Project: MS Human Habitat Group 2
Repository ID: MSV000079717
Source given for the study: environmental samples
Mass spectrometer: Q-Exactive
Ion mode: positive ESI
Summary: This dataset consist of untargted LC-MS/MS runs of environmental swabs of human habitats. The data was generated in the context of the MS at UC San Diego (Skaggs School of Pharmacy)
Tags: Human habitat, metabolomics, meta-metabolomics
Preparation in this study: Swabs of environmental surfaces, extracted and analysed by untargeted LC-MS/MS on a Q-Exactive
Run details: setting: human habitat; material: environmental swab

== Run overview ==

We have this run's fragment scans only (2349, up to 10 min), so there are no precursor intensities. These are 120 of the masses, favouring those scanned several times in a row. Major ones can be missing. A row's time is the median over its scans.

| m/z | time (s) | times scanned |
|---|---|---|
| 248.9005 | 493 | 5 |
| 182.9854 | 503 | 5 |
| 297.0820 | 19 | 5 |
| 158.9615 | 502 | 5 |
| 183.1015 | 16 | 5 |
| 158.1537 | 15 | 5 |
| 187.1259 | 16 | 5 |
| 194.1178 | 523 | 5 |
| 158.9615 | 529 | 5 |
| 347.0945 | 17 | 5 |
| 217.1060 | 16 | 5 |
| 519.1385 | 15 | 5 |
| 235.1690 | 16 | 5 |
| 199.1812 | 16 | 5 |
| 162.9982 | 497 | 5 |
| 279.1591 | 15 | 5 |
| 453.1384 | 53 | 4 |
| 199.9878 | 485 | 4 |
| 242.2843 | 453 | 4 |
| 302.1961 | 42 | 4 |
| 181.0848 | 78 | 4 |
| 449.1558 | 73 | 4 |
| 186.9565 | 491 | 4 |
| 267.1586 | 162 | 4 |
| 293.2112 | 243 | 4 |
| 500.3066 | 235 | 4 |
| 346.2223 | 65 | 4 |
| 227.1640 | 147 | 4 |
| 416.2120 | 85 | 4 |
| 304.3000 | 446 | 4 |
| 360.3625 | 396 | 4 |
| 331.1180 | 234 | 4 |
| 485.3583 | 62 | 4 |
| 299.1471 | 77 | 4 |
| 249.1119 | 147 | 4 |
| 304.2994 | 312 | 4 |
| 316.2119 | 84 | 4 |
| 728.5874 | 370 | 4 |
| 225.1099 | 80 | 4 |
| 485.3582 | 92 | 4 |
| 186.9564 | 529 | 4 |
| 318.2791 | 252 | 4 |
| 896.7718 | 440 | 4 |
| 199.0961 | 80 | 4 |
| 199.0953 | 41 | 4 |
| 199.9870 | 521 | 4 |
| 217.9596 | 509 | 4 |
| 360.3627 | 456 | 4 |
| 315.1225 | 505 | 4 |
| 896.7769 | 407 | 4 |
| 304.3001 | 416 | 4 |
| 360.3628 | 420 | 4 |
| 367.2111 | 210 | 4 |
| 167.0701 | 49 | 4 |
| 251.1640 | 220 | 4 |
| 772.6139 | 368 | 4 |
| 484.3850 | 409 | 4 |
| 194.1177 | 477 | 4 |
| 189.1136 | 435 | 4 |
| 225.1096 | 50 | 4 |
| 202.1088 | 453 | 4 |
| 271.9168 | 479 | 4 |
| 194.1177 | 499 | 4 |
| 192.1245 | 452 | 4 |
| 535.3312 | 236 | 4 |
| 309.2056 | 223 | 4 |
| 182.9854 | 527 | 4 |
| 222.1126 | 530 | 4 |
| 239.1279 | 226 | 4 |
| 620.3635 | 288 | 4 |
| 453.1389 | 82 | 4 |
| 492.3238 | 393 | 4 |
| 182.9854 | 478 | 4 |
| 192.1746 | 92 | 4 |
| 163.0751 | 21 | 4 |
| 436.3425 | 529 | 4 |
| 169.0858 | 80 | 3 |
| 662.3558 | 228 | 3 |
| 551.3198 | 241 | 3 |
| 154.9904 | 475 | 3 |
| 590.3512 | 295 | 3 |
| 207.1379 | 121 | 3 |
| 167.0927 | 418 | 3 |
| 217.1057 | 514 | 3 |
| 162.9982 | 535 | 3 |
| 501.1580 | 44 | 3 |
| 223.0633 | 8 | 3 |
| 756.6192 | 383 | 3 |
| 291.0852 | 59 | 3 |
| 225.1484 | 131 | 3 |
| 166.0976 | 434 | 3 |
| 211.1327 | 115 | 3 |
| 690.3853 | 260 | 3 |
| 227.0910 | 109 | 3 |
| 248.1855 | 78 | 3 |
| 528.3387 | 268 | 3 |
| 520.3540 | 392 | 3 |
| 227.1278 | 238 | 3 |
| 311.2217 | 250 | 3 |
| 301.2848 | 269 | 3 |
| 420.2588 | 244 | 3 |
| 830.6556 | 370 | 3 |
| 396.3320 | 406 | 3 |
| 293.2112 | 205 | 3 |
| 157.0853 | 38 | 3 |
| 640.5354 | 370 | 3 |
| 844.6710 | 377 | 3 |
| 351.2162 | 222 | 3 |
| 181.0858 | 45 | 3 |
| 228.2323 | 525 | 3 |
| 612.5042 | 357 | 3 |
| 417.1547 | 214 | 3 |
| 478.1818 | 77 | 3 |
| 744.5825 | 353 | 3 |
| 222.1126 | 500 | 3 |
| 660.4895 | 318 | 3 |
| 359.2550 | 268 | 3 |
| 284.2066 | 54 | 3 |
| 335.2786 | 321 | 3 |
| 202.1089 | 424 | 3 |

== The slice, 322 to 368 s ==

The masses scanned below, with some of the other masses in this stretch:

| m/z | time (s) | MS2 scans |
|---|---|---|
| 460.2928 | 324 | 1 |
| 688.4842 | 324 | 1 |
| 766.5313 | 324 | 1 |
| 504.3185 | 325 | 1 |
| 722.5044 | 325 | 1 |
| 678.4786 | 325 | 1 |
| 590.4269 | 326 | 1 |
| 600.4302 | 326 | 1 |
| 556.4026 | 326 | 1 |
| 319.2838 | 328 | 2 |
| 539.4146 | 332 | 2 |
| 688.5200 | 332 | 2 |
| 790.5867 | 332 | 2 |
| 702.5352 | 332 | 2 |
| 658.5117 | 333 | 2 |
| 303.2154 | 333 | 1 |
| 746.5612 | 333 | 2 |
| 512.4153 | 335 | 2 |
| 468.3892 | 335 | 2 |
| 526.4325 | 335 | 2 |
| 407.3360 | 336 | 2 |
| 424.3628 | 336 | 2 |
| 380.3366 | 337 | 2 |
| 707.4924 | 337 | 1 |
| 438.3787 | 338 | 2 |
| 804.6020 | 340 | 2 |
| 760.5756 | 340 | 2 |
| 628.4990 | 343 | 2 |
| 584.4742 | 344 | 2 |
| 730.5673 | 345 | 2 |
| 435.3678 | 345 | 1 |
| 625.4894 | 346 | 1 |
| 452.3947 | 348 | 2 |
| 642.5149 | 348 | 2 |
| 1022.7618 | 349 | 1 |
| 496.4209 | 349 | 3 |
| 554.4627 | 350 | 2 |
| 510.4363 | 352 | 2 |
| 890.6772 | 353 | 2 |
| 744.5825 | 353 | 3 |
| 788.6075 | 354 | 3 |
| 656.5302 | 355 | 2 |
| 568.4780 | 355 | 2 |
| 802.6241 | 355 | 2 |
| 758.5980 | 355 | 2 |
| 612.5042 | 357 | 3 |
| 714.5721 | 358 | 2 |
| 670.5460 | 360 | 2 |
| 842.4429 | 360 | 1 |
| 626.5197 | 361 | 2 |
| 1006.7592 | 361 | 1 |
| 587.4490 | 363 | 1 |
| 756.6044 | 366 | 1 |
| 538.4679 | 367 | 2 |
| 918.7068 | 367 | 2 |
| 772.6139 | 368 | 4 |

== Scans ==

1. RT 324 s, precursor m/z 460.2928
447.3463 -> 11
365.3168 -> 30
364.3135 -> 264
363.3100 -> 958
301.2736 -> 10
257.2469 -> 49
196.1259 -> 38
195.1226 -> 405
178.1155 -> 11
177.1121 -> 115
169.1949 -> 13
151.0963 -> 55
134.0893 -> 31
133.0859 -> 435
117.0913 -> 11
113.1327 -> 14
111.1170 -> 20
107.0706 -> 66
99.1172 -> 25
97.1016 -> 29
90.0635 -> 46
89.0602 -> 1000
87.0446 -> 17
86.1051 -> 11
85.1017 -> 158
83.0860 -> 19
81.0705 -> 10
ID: [M+NH4]+ of C20H42O8S; probably CCCCCCCCCCCCOCCOCCOCCOCCOS(=O)(=O)O or a near isomer.
Annotated peaks: 85.1017 C6H13+ | 89.0602 C4H9O2+ | 107.0706 C4H11O3+ | 151.0963 C6H15O4+ | 177.1121 C8H17O4+ | 195.1226 C8H19O5+ | 257.2469 C16H33O2+ | 363.3100 C20H43O5+

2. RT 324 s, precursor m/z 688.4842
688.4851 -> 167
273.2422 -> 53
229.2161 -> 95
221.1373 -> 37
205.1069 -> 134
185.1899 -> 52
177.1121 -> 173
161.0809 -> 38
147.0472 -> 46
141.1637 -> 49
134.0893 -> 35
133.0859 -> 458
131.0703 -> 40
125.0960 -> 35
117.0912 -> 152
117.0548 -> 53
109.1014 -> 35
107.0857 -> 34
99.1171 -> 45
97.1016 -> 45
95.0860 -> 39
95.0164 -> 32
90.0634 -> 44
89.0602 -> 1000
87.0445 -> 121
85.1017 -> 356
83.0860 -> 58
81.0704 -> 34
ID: C33H70NO13+; most likely C33H66O13 as [M+NH4]+. No structure assigned.
Possible structures for C33H66O13 [M+NH4]+ (probability): CCCCCCCCCCOCCOCCOCCOCCOCCOCCOCCOCCOCCOCCOCCC(=O)O 34% | CCCCCCCCCCOCCOCCOCCOCCOCCOCCOCCOCCOCCOCCOCC(=O)OC 13% | something else 53%
Annotated peaks: 83.0860 C6H11+ | 85.1017 C6H13+ | 87.0445 C4H7O2+ | 89.0602 C4H9O2+ | 97.1016 C7H13+ | 99.1171 C7H15+ | 117.0548 C5H9O3+ | 117.0912 C6H13O2+ | 141.1637 C10H21+ | 177.1121 C8H17O4+ | 185.1899 C12H25O+ | 205.1069 C9H17O5+ | 229.2161 C14H29O2+ | 273.2422 C16H33O3+ | 688.4851 C33H70NO13+ precursor

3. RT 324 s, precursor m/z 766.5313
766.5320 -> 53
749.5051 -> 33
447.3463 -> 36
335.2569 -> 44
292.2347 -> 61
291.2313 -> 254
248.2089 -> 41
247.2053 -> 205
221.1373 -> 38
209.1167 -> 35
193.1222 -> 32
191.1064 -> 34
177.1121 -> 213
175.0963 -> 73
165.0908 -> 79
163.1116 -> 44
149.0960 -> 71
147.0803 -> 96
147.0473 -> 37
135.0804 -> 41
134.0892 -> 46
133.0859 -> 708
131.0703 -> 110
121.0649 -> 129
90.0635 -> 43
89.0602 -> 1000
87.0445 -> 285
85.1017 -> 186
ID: Tentatively CCCCCCCCCc1ccc(OCCOCCOCCOCCOCCOCCOCCOCCOCCOCCOCCOCCO)cc1 or a related isomer (C39H72O13, [M+NH4]+).
Possible structures for C39H72O13 [M+NH4]+ (probability): CCCCCCCCCc1ccc(OCCOCCOCCOCCOCCOCCOCCOCCOCCOCCOCCOCCO)cc1 33% | CCCCCCC(C)(C)c1ccc(OCCOCCOCCOCCOCCOCCOCCOCCOCCOCCOCCOCCO)cc1 4% | something else 63%
Annotated peaks: 85.1017 C6H13+ | 87.0445 C4H7O2+ | 89.0602 C4H9O2+ | 121.0649 C8H9O+ | 131.0703 C6H11O3+ | 135.0804 C9H11O+ | 147.0803 C10H11O+ | 149.0960 C10H13O+ | 163.1116 C11H15O+ | 165.0908 C10H13O2+ | 175.0963 C8H15O4+ | 177.1121 C8H17O4+ | 247.2053 C17H27O+ | 291.2313 C19H31O2+ | 335.2569 C21H35O3+ | 766.5320 C39H76NO13+ precursor

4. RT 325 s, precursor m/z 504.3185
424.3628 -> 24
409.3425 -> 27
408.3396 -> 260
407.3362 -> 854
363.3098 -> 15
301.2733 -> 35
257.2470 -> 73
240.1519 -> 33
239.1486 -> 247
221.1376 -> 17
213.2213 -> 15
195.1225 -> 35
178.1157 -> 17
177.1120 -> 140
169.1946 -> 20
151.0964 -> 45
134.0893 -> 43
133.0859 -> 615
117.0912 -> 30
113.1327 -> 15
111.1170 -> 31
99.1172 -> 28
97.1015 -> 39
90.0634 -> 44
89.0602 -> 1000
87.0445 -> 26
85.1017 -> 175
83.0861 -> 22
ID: [M+NH4]+ of C22H46O9S; probably C12-alkyl-5-ethoxy-sulfate, CCCCCCCCCCCCOCCOCCOCCOCCOCCOS(=O)(=O)O or a near isomer.
Annotated peaks: 85.1017 C6H13+ | 89.0602 C4H9O2+ | 151.0964 C6H15O4+ | 177.1120 C8H17O4+ | 239.1486 C10H23O6+ | 257.2470 C16H33O2+ | 407.3362 C22H47O6+

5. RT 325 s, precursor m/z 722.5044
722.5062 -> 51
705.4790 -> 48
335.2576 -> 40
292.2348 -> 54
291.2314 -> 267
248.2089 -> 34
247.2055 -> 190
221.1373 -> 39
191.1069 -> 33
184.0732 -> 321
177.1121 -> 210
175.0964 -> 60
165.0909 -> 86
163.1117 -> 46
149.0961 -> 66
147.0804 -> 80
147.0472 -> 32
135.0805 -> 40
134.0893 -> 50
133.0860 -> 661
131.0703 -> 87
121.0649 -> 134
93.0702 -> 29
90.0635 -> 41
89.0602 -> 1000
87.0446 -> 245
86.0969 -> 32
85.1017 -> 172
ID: Fragments with one fitting formula: 121.0649 C8H9O+, 89.0602 C4H9O2+, 87.0446 C4H7O2+, 85.1017 C6H13+. Often a marker: 89.0602 (polyethylene glycol unit); isomers are possible.

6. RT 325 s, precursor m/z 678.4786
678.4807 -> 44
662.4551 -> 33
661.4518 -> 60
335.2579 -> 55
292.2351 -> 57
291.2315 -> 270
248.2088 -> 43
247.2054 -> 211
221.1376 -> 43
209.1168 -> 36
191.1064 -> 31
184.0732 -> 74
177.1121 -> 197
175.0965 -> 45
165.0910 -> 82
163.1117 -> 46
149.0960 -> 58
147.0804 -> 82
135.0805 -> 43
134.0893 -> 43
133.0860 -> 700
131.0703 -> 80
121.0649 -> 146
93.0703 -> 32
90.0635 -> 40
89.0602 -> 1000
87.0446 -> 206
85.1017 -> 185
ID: Tentatively CCCCCCCCCc1ccc(OCCOCCOCCOCCOCCOCCOCCOCCOCCOCCO)cc1 or a related isomer (C35H64O11, [M+NH4]+).
Possible structures for C35H64O11 [M+NH4]+ (probability): CCCCCCCCCc1ccc(OCCOCCOCCOCCOCCOCCOCCOCCOCCOCCO)cc1 18% | CCCCCCC(C)(C)c1ccc(OCCOCCOCCOCCOCCOCCOCCOCCOCCOCCO)cc1 14% | CC(C)CC(C)CC(C)c1ccc(OCCOCCOCCOCCOCCOCCOCCOCCOCCOCCO)cc1 6% | something else 62%
Annotated peaks: 85.1017 C6H13+ | 87.0446 C4H7O2+ | 89.0602 C4H9O2+ | 121.0649 C8H9O+ | 131.0703 C6H11O3+ | 135.0805 C9H11O+ | 147.0804 C10H11O+ | 149.0960 C10H13O+ | 163.1117 C11H15O+ | 165.0910 C10H13O2+ | 175.0965 C8H15O4+ | 177.1121 C8H17O4+ | 221.1376 C10H21O5+ | 247.2054 C17H27O+ | 291.2315 C19H31O2+ | 335.2579 C21H35O3+ | 661.4518 C35H65O11+ | 678.4807 C35H68NO11+ precursor

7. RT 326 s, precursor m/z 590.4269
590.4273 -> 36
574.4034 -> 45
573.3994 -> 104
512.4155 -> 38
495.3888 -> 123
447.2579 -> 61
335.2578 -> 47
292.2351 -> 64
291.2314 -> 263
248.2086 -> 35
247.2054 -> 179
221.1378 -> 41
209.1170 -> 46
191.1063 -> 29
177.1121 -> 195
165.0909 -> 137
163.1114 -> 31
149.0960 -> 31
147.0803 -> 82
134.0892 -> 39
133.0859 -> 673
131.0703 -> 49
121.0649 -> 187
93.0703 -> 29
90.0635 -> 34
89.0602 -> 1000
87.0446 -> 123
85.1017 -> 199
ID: Tentatively CCCCCCCCCc1ccc(OCCOCCOCCOCCOCCOCCOCCOCCO)cc1 or a related isomer (C31H56O9, [M+NH4]+).
Possible structures for C31H56O9 [M+NH4]+ (probability): CCCCCCCCCc1ccc(OCCOCCOCCOCCOCCOCCOCCOCCO)cc1 34% | CCCCCCCCCc1ccccc1OCCOCCOCCOCCOCCOCCOCCOCCO 7% | CCCCCCC(C)(C)c1ccc(OCCOCCOCCOCCOCCOCCOCCOCCO)cc1 4% | something else 55%
Annotated peaks: 85.1017 C6H13+ | 87.0446 C4H7O2+ | 121.0649 C8H9O+ | 131.0703 C6H11O3+ | 147.0803 C10H11O+ | 165.0909 C10H13O2+ | 209.1170 C12H17O3+ | 247.2054 C17H27O+ | 291.2314 C19H31O2+ | 447.2579 C22H39O9+ | 495.3888 C26H55O8+ | 573.3994 C31H57O9+ | 590.4273 C31H60NO9+ precursor

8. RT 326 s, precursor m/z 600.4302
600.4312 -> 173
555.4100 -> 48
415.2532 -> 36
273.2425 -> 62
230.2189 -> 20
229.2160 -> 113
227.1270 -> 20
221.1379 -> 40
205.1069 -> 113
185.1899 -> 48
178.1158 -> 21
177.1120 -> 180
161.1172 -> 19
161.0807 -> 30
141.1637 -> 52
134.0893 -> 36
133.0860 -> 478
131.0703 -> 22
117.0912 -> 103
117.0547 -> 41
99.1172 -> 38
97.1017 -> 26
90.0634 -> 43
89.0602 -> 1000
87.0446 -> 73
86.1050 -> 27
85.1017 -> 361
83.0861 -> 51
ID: Tentative formulas, best first: C29H62NO11+ 0.10. Fragments with one fitting formula: 141.1637 C10H21+, 117.0912 C6H13O2+, 89.0602 C4H9O2+, 87.0446 C4H7O2+, 85.1017 C6H13+, 83.0861 C6H11+. Often a marker: 89.0602 (polyethylene glycol unit); isomers are possible.

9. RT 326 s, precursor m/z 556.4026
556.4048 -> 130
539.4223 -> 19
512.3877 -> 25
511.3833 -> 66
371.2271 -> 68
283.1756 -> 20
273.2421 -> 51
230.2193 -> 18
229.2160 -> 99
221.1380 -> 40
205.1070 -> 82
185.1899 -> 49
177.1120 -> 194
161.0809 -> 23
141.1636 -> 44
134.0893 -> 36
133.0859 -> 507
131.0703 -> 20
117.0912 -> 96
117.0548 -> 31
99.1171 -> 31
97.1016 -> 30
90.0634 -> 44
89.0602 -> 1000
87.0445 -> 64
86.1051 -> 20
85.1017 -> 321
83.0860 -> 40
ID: Fragments with one fitting formula: 117.0912 C6H13O2+, 89.0602 C4H9O2+, 87.0445 C4H7O2+, 85.1017 C6H13+. Often a marker: 89.0602 (polyethylene glycol unit); isomers are possible.

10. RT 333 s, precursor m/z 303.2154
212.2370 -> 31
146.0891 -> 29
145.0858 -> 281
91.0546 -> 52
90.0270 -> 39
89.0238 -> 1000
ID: Tentatively dibutyl 2-butoxybutanedioate, CCCCOC(=O)CC(OCCCC)C(=O)OCCCC (C16H30O5, [M+H]+).
Possible structures for C16H30O5 [M+H]+ (probability): dibutyl 2-butoxybutanedioate, CCCCOC(=O)CC(OCCCC)C(=O)OCCCC 58% | bis(2-methylpropyl) 2-(2-methylpropoxy)butanedioate, CC(C)COC(=O)CC(OCC(C)C)C(=O)OCC(C)C 9% | something else 33%
Annotated peaks: 89.0238 C3H5O3+ | 91.0546 C7H7+ | 145.0858 C7H13O3+

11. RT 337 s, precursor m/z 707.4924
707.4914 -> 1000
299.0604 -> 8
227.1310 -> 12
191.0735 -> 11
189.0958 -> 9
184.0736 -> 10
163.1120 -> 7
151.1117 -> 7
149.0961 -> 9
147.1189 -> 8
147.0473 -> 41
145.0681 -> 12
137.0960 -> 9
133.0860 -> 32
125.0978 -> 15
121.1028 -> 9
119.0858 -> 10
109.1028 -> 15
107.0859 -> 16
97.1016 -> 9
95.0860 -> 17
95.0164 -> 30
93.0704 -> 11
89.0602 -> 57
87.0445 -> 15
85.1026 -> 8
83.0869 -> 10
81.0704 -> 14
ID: Best ion formula, uncertain: C35H72NaO12+. This ion alone may not settle the call.
Annotated peaks: 81.0704 C6H9+ | 87.0445 C4H7O2+ | 89.0602 C4H9O2+ | 93.0704 C7H9+ | 95.0860 C7H11+ | 97.1016 C7H13+ | 107.0859 C8H11+ | 119.0858 C9H11+ | 137.0960 C9H13O+ | 149.0961 C10H13O+ | 151.1117 C10H15O+ | 163.1120 C11H15O+ | 707.4914 C35H72NaO12+ precursor

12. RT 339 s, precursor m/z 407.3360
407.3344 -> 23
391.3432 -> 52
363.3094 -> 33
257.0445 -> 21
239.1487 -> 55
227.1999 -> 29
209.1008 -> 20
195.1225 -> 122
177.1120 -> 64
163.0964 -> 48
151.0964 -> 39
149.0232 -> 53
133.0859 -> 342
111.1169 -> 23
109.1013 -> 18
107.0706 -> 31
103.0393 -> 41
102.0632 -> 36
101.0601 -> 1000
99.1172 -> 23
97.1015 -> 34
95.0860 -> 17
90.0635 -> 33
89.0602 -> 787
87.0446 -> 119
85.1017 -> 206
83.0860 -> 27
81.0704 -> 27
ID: Tentatively Laureth-5, CCCCCCCCCCCCOCCOCCOCCOCCOCCO or a related isomer (C22H46O6, [M+H]+).
Annotated peaks: 85.1017 C6H13+ | 87.0446 C4H7O2+ | 101.0601 C5H9O2+ | 103.0393 C4H7O3+ | 163.0964 C7H15O4+ | 195.1225 C8H19O5+ | 239.1487 C10H23O6+ | 407.3344 C22H47O6+ precursor

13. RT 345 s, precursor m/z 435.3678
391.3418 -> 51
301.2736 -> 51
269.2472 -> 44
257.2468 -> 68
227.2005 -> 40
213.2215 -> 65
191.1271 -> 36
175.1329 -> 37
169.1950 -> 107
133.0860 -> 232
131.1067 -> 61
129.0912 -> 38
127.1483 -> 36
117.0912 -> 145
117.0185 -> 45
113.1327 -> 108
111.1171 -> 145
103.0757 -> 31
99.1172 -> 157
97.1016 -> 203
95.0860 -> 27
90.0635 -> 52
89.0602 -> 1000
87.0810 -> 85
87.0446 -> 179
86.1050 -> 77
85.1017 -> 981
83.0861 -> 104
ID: Tentatively CCCCCCCCCCCCCCOCCOCCOCCOCCOCCO or a related isomer (C24H50O6, [M+H]+).
Annotated peaks: 83.0861 C6H11+ | 85.1017 C6H13+ | 87.0446 C4H7O2+ | 87.0810 C5H11O+ | 97.1016 C7H13+ | 99.1172 C7H15+ | 111.1171 C8H15+ | 113.1327 C8H17+ | 117.0185 C4H5O4+ | 117.0912 C6H13O2+ | 131.1067 C7H15O2+ | 169.1950 C12H25+ | 213.2215 C14H29O+ | 257.2468 C16H33O2+ | 301.2736 C18H37O3+ | 391.3418 C22H47O5+

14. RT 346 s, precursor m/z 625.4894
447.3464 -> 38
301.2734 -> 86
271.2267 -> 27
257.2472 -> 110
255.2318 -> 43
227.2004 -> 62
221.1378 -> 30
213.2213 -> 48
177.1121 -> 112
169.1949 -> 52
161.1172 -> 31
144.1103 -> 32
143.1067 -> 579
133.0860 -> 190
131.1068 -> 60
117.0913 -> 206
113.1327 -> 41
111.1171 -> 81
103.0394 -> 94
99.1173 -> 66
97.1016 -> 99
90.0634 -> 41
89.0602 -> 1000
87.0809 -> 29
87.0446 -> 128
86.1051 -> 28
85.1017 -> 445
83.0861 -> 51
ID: C33H69O10+; most likely C33H68O10 as [M+H]+. No structure assigned.
Annotated peaks: 83.0861 C6H11+ | 85.1017 C6H13+ | 87.0446 C4H7O2+ | 89.0602 C4H9O2+ | 97.1016 C7H13+ | 99.1173 C7H15+ | 103.0394 C4H7O3+ | 111.1171 C8H15+ | 113.1327 C8H17+ | 117.0913 C6H13O2+ | 131.1068 C7H15O2+ | 143.1067 C8H15O2+ | 169.1949 C12H25+ | 177.1121 C8H17O4+ | 213.2213 C14H29O+ | 227.2004 C14H27O2+ | 255.2318 C16H31O2+ | 257.2472 C16H33O2+ | 301.2734 C18H37O3+

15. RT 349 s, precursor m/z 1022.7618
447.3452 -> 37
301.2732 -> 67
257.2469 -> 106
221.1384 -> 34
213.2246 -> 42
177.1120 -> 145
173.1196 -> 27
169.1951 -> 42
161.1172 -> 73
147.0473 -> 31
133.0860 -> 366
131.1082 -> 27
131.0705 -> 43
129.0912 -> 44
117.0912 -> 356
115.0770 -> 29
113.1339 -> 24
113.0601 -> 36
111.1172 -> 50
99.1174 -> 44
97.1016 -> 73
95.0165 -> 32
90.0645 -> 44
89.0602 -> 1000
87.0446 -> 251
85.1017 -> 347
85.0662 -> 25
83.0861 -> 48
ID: C51H108NO18+; most likely C51H104O18 as [M+NH4]+. No structure assigned.
Annotated peaks: 83.0861 C6H11+ | 85.1017 C6H13+ | 87.0446 C4H7O2+ | 89.0602 C4H9O2+ | 97.1016 C7H13+ | 99.1174 C7H15+ | 111.1172 C8H15+ | 117.0912 C6H13O2+ | 129.0912 C7H13O2+ | 131.0705 C6H11O3+ | 161.1172 C8H17O3+ | 169.1951 C12H25+ | 177.1120 C8H17O4+ | 257.2469 C16H33O2+ | 301.2732 C18H37O3+

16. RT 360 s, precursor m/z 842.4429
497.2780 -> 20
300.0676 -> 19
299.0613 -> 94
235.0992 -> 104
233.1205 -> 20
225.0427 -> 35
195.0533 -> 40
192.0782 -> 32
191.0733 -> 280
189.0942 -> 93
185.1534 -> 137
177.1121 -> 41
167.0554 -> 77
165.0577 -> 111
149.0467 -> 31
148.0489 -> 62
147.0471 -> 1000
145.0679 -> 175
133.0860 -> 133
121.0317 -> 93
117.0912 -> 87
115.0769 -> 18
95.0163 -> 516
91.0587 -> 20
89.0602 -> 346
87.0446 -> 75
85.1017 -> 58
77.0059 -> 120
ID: Fragments with one fitting formula: 117.0912 C6H13O2+, 89.0602 C4H9O2+, 87.0446 C4H7O2+, 85.1017 C6H13+. Often a marker: 89.0602 (polyethylene glycol unit); isomers are possible.

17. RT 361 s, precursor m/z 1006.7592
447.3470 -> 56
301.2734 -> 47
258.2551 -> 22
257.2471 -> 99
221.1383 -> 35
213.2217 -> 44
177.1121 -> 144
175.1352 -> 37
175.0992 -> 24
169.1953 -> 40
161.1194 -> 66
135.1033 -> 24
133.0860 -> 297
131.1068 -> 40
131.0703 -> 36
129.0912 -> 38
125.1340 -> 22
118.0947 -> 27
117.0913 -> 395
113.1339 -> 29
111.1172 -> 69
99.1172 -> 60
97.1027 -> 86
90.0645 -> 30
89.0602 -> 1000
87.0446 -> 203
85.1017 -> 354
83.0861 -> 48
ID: Fragments with one fitting formula: 117.0913 C6H13O2+, 111.1172 C8H15+, 99.1172 C7H15+, 89.0602 C4H9O2+, 87.0446 C4H7O2+, 85.1017 C6H13+. Often a marker: 89.0602 (polyethylene glycol unit); isomers are possible.

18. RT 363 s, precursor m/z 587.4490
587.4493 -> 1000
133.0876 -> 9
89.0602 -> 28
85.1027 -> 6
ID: Tentatively CCCCCCCCCCCCCCOCC(C)OCC(C)OCC(C)OCCOCCOCCOCCO or a related isomer (C31H64O8, [M+Na]+). This ion alone may not settle the call.

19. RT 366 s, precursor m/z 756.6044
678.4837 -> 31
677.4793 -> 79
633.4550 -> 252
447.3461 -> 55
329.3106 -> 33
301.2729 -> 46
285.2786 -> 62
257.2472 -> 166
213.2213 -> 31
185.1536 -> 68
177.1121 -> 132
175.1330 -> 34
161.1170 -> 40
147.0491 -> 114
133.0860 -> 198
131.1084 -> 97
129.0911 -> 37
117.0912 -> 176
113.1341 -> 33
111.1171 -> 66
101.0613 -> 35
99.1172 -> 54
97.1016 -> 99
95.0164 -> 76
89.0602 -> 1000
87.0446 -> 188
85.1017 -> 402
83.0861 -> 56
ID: Fragments with one fitting formula: 117.0912 C6H13O2+, 111.1171 C8H15+, 99.1172 C7H15+, 97.1016 C7H13+, 89.0602 C4H9O2+, 87.0446 C4H7O2+, 85.1017 C6H13+, 83.0861 C6H11+. Often a marker: 89.0602 (polyethylene glycol unit); isomers are possible.

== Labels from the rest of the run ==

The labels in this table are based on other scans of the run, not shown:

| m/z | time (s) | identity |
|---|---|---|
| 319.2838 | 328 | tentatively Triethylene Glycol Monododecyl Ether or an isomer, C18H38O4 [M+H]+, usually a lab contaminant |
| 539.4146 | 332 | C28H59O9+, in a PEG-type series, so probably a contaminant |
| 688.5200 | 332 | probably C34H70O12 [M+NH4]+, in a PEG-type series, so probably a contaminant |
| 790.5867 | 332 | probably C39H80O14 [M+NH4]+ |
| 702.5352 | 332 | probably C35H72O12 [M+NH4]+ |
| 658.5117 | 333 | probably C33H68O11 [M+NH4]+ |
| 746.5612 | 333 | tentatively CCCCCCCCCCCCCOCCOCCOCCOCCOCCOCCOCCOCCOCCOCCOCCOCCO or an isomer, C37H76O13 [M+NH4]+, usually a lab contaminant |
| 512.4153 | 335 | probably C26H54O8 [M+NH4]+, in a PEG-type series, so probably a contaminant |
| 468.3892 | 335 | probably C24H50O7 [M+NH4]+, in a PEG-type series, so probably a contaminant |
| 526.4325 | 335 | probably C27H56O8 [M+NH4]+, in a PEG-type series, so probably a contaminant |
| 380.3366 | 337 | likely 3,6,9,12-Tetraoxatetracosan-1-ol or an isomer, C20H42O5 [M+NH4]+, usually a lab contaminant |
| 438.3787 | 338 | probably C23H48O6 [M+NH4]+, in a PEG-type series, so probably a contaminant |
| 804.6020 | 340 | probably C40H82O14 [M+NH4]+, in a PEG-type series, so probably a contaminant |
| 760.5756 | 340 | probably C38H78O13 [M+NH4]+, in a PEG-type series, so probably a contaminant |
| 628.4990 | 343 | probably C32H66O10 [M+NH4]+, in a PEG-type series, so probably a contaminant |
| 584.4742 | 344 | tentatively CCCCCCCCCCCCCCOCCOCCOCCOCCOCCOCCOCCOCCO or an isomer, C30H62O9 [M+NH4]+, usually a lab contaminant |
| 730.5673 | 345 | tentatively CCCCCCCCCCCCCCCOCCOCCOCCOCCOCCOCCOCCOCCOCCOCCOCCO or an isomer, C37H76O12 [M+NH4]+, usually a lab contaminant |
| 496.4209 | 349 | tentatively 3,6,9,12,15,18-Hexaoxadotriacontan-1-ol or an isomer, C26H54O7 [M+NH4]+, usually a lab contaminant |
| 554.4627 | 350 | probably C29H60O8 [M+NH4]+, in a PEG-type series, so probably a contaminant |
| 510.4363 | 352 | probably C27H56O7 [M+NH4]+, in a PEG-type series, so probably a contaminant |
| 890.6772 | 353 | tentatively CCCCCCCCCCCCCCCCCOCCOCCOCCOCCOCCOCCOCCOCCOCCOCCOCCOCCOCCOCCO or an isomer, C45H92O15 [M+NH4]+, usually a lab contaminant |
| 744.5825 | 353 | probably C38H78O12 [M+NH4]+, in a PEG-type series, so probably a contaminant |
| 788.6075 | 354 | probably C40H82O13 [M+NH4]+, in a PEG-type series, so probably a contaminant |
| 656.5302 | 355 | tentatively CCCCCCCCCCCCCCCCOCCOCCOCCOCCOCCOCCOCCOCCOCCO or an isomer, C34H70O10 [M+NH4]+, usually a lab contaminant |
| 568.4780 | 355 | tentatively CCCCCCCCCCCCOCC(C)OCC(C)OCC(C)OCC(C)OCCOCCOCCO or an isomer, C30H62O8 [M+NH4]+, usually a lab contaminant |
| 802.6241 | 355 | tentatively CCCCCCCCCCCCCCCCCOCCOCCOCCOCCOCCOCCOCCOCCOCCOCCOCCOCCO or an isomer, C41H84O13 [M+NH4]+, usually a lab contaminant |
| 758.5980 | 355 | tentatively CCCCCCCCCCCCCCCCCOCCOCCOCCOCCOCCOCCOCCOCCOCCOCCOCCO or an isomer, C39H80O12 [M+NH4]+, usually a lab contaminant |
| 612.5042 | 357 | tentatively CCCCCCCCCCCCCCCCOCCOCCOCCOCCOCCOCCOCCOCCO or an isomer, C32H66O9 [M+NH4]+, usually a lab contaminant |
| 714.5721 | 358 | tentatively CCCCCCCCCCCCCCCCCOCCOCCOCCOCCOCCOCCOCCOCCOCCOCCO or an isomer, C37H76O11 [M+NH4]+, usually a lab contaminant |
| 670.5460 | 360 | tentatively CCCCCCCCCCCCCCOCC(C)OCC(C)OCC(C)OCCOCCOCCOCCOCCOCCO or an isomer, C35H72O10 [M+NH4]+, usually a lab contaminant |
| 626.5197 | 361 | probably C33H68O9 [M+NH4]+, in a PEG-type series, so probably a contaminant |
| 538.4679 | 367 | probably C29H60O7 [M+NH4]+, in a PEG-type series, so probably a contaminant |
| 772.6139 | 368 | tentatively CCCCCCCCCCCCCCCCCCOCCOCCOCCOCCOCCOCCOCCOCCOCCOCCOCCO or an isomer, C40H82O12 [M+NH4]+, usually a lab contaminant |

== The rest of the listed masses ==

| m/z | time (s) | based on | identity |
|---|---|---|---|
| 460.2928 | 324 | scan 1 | likely CCCCCCCCCCCCOCCOCCOCCOCCOS(=O)(=O)O or an isomer, C20H42O8S [M+NH4]+, usually a lab contaminant |
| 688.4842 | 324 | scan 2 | probably C33H66O13 [M+NH4]+ |
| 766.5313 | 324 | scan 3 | tentatively CCCCCCCCCc1ccc(OCCOCCOCCOCCOCCOCCOCCOCCOCCOCCOCCOCCO)cc1 or an isomer, C39H72O13 [M+NH4]+, usually a lab contaminant |
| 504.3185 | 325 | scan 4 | likely C12-alkyl-5-ethoxy-sulfate or an isomer, C22H46O9S [M+NH4]+, usually a lab contaminant |
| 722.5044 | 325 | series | likely an ethoxylated polymer, in a series 44.026 Da apart in neutral mass |
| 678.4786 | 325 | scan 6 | tentatively CCCCCCCCCc1ccc(OCCOCCOCCOCCOCCOCCOCCOCCOCCOCCO)cc1 or an isomer, C35H64O11 [M+NH4]+, usually a lab contaminant |
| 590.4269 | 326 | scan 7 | tentatively CCCCCCCCCc1ccc(OCCOCCOCCOCCOCCOCCOCCOCCO)cc1 or an isomer, C31H56O9 [M+NH4]+, usually a lab contaminant |
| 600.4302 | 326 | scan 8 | not assigned |
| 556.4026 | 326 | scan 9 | not assigned |
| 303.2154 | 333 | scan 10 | tentatively dibutyl 2-butoxybutanedioate, C16H30O5 [M+H]+, usually a lab contaminant |
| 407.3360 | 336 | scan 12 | tentatively Laureth-5 or an isomer, C22H46O6 [M+H]+, usually a lab contaminant |
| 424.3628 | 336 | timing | probably [M+NH4]+ of the molecule that gives 407.3360 (tentatively Laureth-5 or an isomer), usually a lab contaminant |
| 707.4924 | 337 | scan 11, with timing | probably [M+Na]+ of the molecule that gives 702.5352 (C35H72O12) |
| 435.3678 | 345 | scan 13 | tentatively CCCCCCCCCCCCCCOCCOCCOCCOCCOCCO or an isomer, C24H50O6 [M+H]+, usually a lab contaminant |
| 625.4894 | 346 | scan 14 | probably C33H68O10 [M+H]+ |
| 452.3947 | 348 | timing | probably [M+NH4]+ of the molecule that gives 435.3678 (tentatively CCCCCCCCCCCCCCOCCOCCOCCOCCOCCO or an isomer), usually a lab contaminant |
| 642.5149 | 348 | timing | probably [M+NH4]+ of the molecule that gives 625.4894 (C33H68O10) |
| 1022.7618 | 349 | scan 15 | probably C51H104O18 [M+NH4]+ |
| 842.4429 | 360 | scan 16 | not assigned |
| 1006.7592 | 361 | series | likely an ethoxylated polymer, in a series 44.026 Da apart in neutral mass |
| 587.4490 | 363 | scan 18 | tentatively CCCCCCCCCCCCCCOCC(C)OCC(C)OCC(C)OCCOCCOCCOCCO or an isomer, C31H64O8 [M+Na]+, usually a lab contaminant |
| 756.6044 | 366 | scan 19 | not assigned |
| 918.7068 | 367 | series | likely an ethoxylated polymer, in a series 44.026 Da apart in neutral mass |

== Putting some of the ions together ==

- At 332 s, 2 masses probably come from one molecule, C35H72O12: 702.5352 [M+NH4]+ and 707.4924 [M+Na]+.
- At 336 s, 2 masses probably come from one molecule, tentatively Laureth-5 or an isomer (C22H46O6), usually a lab contaminant: 407.3360 [M+H]+ and 424.3628 [M+NH4]+.
- At 345 s, 2 masses probably come from one molecule, tentatively CCCCCCCCCCCCCCOCCOCCOCCOCCOCCO or an isomer (C24H50O6), usually a lab contaminant: 435.3678 [M+H]+ and 452.3947 [M+NH4]+.
- At 346 s, 2 masses probably come from one molecule, C33H68O10: 625.4894 [M+H]+ and 642.5149 [M+NH4]+.